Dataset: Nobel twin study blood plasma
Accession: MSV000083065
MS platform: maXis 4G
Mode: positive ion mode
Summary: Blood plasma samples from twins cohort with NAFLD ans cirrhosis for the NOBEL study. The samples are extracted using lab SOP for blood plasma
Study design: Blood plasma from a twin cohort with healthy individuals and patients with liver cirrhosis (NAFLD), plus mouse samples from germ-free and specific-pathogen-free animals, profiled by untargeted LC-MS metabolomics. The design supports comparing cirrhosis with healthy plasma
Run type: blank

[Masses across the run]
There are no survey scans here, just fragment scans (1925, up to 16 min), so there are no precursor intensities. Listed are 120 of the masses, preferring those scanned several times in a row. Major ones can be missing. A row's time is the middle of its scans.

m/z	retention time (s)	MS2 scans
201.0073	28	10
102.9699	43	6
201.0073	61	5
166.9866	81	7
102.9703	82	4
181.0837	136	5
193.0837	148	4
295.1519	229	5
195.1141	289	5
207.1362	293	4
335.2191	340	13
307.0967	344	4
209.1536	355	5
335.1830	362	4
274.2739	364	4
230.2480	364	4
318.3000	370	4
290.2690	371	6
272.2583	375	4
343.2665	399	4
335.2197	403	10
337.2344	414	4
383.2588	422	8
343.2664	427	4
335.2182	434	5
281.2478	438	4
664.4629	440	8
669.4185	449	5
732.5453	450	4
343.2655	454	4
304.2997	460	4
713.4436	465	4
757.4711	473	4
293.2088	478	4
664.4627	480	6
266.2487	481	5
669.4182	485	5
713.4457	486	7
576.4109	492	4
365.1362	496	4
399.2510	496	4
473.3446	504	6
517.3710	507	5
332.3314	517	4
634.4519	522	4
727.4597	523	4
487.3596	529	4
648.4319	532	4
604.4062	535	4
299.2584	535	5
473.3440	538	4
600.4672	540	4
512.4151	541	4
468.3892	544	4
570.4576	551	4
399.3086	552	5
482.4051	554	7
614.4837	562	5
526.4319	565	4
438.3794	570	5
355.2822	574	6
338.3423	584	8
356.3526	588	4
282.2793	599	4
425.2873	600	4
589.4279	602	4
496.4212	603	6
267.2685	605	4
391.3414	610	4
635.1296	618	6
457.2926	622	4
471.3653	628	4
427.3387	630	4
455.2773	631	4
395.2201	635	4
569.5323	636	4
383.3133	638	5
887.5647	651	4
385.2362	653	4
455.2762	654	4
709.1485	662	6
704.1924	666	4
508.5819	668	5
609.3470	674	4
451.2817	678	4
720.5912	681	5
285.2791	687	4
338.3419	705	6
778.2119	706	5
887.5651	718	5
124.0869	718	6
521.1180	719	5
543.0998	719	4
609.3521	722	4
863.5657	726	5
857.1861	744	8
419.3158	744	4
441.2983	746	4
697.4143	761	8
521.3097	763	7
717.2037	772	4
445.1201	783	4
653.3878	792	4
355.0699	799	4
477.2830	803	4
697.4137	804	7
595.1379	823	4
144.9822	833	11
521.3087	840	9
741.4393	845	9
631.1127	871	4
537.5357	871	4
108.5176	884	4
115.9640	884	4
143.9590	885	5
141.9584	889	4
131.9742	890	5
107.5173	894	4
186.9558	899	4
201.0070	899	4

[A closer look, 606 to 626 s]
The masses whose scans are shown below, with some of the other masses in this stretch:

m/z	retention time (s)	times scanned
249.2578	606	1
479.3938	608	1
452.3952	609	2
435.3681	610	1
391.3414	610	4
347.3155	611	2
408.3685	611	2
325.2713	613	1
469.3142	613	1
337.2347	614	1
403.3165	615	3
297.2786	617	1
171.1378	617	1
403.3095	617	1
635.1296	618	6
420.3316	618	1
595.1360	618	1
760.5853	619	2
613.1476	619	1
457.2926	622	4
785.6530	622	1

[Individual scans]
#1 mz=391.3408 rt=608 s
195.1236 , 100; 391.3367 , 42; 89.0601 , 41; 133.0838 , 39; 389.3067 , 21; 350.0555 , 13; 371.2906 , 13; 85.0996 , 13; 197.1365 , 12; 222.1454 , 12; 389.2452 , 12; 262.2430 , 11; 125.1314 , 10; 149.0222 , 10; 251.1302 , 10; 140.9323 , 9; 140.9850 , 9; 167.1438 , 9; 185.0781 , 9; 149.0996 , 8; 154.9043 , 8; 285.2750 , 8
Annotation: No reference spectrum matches. No formula scored well. Low-mass fragments fit 167.1438 C11H19O+, 89.0601 C4H9O2+. Commonly read as 89.0601 (polyethylene glycol unit), though other structures fit.

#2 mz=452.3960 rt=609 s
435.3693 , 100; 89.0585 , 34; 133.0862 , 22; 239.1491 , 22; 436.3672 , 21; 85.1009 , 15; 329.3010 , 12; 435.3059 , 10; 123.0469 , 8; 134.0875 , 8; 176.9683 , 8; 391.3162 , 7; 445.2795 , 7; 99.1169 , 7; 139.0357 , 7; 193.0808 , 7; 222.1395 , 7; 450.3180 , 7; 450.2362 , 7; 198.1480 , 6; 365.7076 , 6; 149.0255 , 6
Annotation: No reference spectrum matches. No formula scored well. Losses from the precursor: NH3 to 435.3693. Low-mass fragments fit 133.0862 C6H13O3+, 99.1169 C7H15+, 85.1009 C6H13+. Commonly read as 133.0862 (polyethylene glycol unit), though other structures fit.

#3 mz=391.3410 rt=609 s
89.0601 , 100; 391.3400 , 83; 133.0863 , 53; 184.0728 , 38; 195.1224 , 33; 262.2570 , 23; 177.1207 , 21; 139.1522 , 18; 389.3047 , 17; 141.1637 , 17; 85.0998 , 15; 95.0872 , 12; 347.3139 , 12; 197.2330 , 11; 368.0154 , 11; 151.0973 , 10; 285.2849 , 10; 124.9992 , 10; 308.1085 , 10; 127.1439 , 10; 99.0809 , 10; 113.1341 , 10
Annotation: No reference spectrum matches. No formula scored well. Low-mass fragments fit 141.1637 C10H21+, 133.0863 C6H13O3+, 99.0809 C6H11O+, 89.0601 C4H9O2+. Commonly read as 133.0863 (polyethylene glycol unit), 89.0601 (polyethylene glycol unit), though other structures fit.

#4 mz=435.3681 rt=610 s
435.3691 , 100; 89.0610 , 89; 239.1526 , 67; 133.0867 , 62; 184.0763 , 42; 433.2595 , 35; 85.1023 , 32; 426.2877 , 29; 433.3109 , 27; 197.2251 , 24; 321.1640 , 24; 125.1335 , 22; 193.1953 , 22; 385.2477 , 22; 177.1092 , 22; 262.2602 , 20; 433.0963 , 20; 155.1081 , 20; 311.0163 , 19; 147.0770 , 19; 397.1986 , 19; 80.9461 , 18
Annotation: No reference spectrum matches. No formula scored well. Low-mass fragments fit 133.0867 C6H13O3+. Commonly read as 133.0867 (polyethylene glycol unit), though other structures fit.

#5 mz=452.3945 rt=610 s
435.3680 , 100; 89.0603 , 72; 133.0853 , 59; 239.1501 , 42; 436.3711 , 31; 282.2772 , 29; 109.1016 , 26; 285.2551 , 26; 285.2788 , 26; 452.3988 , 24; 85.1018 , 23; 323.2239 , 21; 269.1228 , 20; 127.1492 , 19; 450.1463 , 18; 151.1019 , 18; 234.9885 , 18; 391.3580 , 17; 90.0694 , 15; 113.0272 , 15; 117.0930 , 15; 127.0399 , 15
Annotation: Ion formula probably C24H54NO6+.

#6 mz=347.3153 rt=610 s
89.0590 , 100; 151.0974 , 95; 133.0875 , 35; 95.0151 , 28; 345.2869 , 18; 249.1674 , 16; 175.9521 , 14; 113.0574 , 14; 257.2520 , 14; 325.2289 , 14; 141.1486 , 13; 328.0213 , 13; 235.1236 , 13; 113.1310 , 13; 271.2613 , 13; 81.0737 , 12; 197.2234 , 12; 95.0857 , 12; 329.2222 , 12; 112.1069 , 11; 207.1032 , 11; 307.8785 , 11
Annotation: Ion C20H43O4+, likely [M+H]+ of C20H42O4; structure open.

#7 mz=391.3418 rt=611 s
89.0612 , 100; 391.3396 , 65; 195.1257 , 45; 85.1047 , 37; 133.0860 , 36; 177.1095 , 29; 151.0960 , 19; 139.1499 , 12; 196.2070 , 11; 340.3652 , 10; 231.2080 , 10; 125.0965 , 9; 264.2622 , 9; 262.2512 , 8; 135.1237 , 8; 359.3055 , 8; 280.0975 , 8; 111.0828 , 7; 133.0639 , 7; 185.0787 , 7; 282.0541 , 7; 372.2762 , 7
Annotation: Ion formula probably C22H47O5+. This ion alone may not settle the call.

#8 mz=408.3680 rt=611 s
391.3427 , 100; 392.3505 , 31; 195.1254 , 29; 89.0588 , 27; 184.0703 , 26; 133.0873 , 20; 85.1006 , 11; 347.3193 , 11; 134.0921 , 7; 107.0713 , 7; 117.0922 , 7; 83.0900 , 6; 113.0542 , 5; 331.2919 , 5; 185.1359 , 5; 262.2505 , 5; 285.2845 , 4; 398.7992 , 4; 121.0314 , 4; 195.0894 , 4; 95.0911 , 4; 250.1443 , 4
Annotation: Ion formula probably C22H50NO5+. This scan alone may not settle the call. Estimated probability 0.72.
Annotated peaks:
391.3427 C22H47O5+
85.1006 C6H13+
Candidates for C22H46O5 [M+NH4]+, with the chance of each:
24% 2-[2-[2-(2-tetradecoxyethoxy)ethoxy]ethoxy]ethanol, CCCCCCCCCCCCCCOCCOCCOCCOCCO
76% not listed

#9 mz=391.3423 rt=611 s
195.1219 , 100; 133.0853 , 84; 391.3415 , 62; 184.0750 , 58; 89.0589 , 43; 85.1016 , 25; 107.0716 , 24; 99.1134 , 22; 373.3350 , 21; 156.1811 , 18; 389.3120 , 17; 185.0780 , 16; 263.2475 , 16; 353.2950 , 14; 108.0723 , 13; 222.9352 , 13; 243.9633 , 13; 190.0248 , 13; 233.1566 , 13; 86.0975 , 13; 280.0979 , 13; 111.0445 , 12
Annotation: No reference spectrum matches. No formula scored well. Low-mass fragments fit 111.0445 C6H7O2+, 89.0589 C4H9O2+, 85.1016 C6H13+. Commonly read as 89.0589 (polyethylene glycol unit), though other structures fit.

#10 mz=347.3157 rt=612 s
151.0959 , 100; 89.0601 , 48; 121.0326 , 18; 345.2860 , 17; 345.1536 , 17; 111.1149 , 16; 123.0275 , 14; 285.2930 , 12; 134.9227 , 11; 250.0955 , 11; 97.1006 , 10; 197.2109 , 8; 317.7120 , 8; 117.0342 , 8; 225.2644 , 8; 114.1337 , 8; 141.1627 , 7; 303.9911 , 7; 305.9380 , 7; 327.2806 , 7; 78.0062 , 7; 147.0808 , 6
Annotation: Ion C20H43O4+, likely [M+H]+ of C20H42O4; structure open. Estimated probability 0.94. Likely class: Organooxygen compounds.
Annotated peaks:
151.0959 C6H15O4+
97.1006 C7H13+
Candidates for C20H42O4 [M+H]+, with the chance of each:
45% 2-[2-(2-tetradecoxyethoxy)ethoxy]ethanol, CCCCCCCCCCCCCCOCCOCCOCCO
5% 2-[2-(2-tetradecan-7-yloxyethoxy)ethoxy]ethanol, CCCCCCCC(CCCCCC)OCCOCCOCCO
4% 2-[2-(2-tetradecan-5-yloxyethoxy)ethoxy]ethanol, CCCCCCCCCC(CCCC)OCCOCCOCCO
3% 2-[2-(2-tetradecan-4-yloxyethoxy)ethoxy]ethanol, CCCCCCCCCCC(CCC)OCCOCCOCCO
43% not listed

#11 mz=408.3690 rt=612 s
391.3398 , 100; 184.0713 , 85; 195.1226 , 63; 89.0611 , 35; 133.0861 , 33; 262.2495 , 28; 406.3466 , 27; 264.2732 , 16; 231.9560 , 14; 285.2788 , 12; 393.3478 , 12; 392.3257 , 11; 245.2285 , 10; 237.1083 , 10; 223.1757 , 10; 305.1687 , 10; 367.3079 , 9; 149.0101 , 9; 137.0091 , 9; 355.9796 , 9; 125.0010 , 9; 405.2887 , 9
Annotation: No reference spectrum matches. No formula scored well. Low-mass fragments fit 133.0861 C6H13O3+. Commonly read as 133.0861 (polyethylene glycol unit), though other structures fit.

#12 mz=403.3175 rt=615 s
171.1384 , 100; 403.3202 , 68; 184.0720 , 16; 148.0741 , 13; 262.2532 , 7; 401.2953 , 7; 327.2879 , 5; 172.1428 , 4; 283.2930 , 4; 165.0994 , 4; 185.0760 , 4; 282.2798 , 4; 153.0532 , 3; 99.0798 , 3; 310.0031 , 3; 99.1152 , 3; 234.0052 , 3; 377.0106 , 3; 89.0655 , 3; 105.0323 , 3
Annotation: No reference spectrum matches. Ranked ion formulas (unconfirmed): C21H43N2O5+, score 0.16. Low-mass fragments fit 171.1384 C10H19O2+.

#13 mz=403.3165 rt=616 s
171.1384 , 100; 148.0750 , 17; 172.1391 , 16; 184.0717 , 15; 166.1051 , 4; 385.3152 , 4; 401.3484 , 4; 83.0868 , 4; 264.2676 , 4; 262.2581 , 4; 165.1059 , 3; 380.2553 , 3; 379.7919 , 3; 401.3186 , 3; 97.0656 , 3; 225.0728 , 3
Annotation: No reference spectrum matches. Ranked ion formulas (unconfirmed): C21H43N2O5+, score 0.18. Low-mass fragments fit 171.1384 C10H19O2+.

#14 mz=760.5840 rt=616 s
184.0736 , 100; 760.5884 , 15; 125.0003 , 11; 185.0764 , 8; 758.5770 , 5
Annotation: phosphatidylcholine; PC 34:1; C42H82NO8P; [M+H]+.
Annotated peaks:
760.5884 C42H83NO8P+ precursor
184.0736 C5H15NO4P+
125.0003 C2H6O4P+

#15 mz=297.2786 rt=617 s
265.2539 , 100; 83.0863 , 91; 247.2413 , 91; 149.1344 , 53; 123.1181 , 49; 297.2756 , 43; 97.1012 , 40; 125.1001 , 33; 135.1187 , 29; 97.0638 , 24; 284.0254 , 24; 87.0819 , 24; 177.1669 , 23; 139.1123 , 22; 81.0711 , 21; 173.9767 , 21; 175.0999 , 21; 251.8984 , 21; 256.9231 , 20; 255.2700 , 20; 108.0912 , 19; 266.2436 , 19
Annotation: Ion C19H37O2+, likely [M+H]+ of C19H36O2; structure open.

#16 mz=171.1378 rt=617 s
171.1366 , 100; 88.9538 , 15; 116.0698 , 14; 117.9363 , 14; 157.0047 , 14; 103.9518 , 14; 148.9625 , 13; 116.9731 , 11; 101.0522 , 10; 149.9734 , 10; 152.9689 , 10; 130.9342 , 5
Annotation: Ion formula probably C10H19O2+.

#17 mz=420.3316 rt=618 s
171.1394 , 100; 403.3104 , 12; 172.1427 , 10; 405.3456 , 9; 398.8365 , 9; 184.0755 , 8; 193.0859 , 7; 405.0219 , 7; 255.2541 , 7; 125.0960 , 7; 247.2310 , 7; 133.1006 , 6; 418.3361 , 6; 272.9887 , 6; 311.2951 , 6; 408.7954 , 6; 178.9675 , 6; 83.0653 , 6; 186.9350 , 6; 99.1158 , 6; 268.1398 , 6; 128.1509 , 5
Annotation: Ion formula probably C22H46NO6+.

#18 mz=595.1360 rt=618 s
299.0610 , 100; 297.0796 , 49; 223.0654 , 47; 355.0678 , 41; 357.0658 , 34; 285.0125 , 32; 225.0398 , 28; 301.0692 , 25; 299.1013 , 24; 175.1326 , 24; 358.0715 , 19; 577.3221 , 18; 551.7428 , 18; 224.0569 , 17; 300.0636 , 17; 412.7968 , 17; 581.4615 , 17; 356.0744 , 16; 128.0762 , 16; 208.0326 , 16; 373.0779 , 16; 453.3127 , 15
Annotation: Reads as siloxane background ion. This scan alone may not settle the call. Estimated probability 0.92.

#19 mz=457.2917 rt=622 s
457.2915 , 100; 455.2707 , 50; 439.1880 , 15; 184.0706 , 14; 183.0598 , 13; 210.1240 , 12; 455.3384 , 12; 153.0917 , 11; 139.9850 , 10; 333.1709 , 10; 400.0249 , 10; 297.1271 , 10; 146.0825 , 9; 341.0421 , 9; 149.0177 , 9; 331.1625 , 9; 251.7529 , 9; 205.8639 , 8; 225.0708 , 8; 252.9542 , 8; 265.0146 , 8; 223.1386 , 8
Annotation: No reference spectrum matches. No formula scored well. Low-mass fragments fit 153.0917 C9H13O2+.

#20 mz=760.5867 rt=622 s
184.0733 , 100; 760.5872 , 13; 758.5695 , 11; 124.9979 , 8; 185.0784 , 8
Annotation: Lipid: PC 34:1 (C42H82NO8P, [M+H]+).
Annotated peaks:
760.5872 C42H83NO8P+ precursor
184.0733 C5H15NO4P+

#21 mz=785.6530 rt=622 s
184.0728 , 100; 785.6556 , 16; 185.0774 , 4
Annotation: [M+H]+ of SM 40:2;O2, C45H89N2O6P. Estimated probability 0.96.
Annotated peaks:
785.6556 C45H90N2O6P+ precursor
184.0728 C5H15NO4P+

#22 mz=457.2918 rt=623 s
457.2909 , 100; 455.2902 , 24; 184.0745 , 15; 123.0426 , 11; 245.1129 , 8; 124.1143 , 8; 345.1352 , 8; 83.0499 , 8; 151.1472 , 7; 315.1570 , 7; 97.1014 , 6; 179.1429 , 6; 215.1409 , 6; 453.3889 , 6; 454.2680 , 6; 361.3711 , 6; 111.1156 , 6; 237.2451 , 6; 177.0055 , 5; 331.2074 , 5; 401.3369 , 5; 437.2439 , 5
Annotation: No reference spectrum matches. No formula scored well. Low-mass fragments fit 97.1014 C7H13+, 83.0499 C5H7O+.

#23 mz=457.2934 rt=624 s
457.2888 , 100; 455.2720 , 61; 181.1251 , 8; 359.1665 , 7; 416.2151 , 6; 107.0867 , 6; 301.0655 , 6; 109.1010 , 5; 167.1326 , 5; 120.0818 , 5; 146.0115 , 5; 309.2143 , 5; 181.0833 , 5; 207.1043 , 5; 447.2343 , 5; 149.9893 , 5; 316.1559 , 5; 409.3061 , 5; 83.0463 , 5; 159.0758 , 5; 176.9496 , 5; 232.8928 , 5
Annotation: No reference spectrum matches. No formula scored well. Low-mass fragments fit 159.0758 C6H11N2O3+, 109.1010 C8H13+.

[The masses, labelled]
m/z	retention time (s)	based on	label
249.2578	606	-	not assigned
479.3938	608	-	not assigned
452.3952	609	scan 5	tentatively C24H54NO6+, in a PEG-type series, so probably a contaminant
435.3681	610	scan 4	not assigned
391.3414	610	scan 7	tentatively C22H47O5+
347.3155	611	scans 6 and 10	probably C20H42O4 [M+H]+
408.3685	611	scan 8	tentatively C22H50NO5+, in a PEG-type series, so probably a contaminant
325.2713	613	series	probably an ethoxylated polymer, in a series with steps of C2H4O
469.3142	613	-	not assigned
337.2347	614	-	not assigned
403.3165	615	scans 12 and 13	not assigned
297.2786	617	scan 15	probably C19H36O2 [M+H]+
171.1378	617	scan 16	tentatively C10H19O2+
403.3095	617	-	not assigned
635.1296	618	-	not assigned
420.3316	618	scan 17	tentatively C22H46NO6+
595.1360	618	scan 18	probably a siloxane background ion
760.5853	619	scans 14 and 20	PC 34:1, C42H82NO8P [M+H]+
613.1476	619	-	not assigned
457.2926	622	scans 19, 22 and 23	not assigned
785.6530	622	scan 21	SM 40:2;O2, C45H89N2O6P [M+H]+